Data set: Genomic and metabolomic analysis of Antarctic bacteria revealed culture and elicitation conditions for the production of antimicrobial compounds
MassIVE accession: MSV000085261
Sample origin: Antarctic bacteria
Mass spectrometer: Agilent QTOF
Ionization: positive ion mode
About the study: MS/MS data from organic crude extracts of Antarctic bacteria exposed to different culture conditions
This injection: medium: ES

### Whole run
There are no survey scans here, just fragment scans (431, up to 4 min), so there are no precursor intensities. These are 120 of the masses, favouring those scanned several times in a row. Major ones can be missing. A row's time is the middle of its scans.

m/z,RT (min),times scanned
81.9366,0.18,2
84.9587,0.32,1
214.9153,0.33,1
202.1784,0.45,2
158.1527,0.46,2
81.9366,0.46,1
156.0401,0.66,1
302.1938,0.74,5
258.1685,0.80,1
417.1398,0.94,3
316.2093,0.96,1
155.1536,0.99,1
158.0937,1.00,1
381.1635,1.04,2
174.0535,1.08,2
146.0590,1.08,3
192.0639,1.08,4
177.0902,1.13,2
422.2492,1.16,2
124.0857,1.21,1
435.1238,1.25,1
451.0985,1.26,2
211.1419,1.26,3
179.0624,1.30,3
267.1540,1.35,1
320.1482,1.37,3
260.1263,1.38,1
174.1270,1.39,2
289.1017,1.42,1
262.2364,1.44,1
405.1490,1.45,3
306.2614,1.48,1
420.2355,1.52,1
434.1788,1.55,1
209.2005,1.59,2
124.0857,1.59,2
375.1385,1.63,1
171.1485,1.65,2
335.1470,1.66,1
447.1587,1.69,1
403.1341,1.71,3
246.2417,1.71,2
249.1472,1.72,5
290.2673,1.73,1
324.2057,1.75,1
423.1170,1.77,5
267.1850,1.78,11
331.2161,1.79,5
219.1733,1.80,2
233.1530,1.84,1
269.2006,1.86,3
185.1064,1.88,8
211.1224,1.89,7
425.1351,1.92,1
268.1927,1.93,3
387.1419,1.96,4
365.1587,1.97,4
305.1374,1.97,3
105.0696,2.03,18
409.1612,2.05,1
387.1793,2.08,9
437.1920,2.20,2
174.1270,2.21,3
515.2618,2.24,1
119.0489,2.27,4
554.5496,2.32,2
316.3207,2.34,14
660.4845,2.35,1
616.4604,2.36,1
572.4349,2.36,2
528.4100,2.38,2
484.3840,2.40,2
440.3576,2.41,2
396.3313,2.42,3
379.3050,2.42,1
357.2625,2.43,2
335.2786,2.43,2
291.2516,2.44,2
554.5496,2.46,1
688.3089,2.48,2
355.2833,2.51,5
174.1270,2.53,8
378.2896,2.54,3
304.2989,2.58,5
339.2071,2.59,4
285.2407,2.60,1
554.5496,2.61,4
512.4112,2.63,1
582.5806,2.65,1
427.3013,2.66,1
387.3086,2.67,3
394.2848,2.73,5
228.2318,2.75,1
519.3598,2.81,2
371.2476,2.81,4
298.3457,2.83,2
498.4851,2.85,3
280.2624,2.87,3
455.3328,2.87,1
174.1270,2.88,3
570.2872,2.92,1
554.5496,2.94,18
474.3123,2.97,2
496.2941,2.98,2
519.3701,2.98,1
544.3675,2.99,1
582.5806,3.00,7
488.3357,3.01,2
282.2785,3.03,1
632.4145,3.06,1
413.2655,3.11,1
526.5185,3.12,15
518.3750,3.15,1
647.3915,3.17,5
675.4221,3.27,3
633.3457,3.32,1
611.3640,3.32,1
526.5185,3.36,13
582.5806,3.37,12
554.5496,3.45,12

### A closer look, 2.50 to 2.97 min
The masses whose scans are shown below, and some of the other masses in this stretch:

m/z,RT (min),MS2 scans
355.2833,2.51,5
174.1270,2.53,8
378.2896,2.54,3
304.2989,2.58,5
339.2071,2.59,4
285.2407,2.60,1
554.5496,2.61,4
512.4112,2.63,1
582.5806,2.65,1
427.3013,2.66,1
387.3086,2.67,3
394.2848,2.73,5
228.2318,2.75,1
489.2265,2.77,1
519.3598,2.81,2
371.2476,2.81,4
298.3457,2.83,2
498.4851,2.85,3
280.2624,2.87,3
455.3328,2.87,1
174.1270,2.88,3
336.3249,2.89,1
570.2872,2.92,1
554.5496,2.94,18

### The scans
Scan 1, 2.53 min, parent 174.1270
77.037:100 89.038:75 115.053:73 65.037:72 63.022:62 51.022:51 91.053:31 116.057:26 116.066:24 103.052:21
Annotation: Tentatively 2,2,4-Trimethyl-1,2-dihydroquinoline, CC1=CC(C)(C)Nc2ccccc21 (C12H15N, [M+H]+). (p = 0.55).
Fragment ions:
m/z 51.022 C4H3+ loss of C8H13N
m/z 63.022 C5H3+ loss of C7H13N
m/z 65.037 C5H5+ loss of C7H11N
m/z 77.037 C6H5+ loss of C6H11N
m/z 89.038 C7H5+ loss of C5H11N
m/z 91.053 C7H7+ loss of C5H9N
m/z 103.052 C8H7+ loss of C4H9N
m/z 115.053 C9H7+ loss of C3H9N
Possible structures for C12H15N [M+H]+ (probability):
2,2,4-Trimethyl-1,2-dihydroquinoline, CC1=CC(C)(C)Nc2ccccc21 (0.55)
other (0.45)

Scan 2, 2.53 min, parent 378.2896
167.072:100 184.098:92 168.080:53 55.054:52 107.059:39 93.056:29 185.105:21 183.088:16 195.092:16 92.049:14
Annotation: Small ions: 55.054 C4H7+. Tentative formulas, best first: C25H36N3+, score 0.33.

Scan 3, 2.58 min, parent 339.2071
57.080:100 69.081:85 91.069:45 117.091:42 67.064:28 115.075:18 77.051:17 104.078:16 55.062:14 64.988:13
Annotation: Best ion formula, uncertain: C21H27N2O2+. A better scan would help confirm this. Much of the strong signal is not assigned to this ion.

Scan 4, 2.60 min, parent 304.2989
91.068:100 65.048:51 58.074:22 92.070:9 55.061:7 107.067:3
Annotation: The ion is C21H38N+. Much of the strong signal is not assigned to this ion.

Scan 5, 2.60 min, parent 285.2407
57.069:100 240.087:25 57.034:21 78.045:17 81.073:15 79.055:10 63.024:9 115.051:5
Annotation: The ion is C17H33O3+. (p = 0.90).
Fragment ions:
m/z 57.034 C3H5O+
m/z 57.069 C4H9+
m/z 63.024 C5H3+
m/z 79.055 C6H7+

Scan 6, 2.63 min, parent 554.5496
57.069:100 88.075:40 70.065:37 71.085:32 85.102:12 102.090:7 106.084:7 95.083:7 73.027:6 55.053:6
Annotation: Best ion formula, uncertain: C35H72NO3+. (p = 0.88).
Fragment ions:
m/z 55.053 C4H7+
m/z 57.069 C4H9+
m/z 71.085 C5H11+
m/z 73.027 C3H5O2+
m/z 85.102 C6H13+

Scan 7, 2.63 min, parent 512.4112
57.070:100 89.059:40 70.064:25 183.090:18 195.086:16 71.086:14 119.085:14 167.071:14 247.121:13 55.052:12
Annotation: Best ion formula, uncertain: C26H58NO8+. A better scan would help confirm this. (p = 0.72).
Fragment ions:
m/z 57.070 C4H9+
m/z 71.086 C5H11+
m/z 89.059 C4H9O2+
m/z 119.085 C9H11+
m/z 167.071 C9H11O3+
m/z 195.086 C7H15O6+

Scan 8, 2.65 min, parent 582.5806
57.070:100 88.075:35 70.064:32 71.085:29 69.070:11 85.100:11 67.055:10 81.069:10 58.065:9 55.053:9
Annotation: Tentative formulas, best first: C37H76NO3+, score 0.77. The first would be C37H75NO3 as [M+H]+. If C37H76NO3+: fragments: 88.075 C4H10NO+, 85.100 C6H13+, 81.069 C6H9+, 71.085 C5H11+, 70.064 C4H8N+, 69.070 C5H9+, 67.055 C5H7+, 58.065 C3H8N+, 57.070 C4H9+, 55.053 C4H7+.

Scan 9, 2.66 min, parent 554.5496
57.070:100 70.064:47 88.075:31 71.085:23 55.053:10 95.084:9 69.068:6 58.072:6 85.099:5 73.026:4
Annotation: Best ion formula, uncertain: C35H72NO3+. (p = 0.88).
Fragment ions:
m/z 55.053 C4H7+
m/z 57.070 C4H9+
m/z 69.068 C5H9+
m/z 71.085 C5H11+
m/z 95.084 C7H11+

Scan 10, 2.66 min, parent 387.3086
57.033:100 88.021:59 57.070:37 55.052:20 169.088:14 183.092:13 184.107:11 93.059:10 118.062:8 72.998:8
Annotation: Best ion formula, uncertain: C22H43O5+. (p = 0.66).
Fragment ions:
m/z 55.052 C4H7+
m/z 57.033 C3H5O+
m/z 57.070 C4H9+

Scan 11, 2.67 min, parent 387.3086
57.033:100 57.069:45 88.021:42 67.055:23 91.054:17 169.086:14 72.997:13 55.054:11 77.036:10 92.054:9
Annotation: Ion C22H43O5+, likely [M+H]+ of C22H42O5; structure open. A better scan would help confirm this. (p = 0.89).
Fragment ions:
m/z 55.054 C4H7+
m/z 57.033 C3H5O+
m/z 57.069 C4H9+
m/z 67.055 C5H7+
m/z 91.054 C7H7+
m/z 169.086 C9H13O3+

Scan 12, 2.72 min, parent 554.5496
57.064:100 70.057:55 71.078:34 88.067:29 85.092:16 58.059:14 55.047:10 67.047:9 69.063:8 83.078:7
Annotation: Best ion formula, uncertain: C35H72NO3+. A better scan would help confirm this. Much of the strong signal is not assigned to this ion.

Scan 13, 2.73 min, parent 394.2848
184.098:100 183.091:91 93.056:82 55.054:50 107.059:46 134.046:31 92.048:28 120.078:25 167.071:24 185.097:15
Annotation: Small ions: 55.054 C4H7+.

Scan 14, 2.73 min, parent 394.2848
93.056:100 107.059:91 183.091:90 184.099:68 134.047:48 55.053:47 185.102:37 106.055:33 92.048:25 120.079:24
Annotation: Small ions: 55.053 C4H7+.

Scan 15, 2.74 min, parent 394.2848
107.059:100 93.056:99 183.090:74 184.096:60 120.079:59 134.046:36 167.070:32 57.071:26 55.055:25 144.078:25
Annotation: Small ions: 57.071 C4H9+, 55.055 C4H7+.

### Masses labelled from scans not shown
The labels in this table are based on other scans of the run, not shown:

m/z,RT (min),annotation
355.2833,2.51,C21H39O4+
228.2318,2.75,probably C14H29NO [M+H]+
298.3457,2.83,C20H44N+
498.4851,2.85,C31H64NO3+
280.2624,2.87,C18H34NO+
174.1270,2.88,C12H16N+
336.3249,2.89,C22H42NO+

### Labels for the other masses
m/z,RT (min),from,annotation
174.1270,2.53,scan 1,"tentatively 2,2,4-Trimethyl-1,2-dihydroquinoline, C12H15N [M+H]+, usually a lab contaminant"
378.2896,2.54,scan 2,unassigned
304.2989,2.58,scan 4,probably C21H38N+ (the spectrum may be mixed)
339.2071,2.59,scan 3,tentatively C21H27N2O2+ (the spectrum may be mixed)
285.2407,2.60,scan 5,C17H33O3+
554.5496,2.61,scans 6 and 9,tentatively C35H72NO3+
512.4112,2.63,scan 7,tentatively C26H58NO8+
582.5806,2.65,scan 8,unassigned
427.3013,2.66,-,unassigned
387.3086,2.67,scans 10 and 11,probably C22H42O5 [M+H]+
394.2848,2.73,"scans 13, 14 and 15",unassigned
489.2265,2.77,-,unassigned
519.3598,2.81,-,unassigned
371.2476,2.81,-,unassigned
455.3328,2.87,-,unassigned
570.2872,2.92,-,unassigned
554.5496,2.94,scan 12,tentatively C35H72NO3+ (the spectrum may be mixed)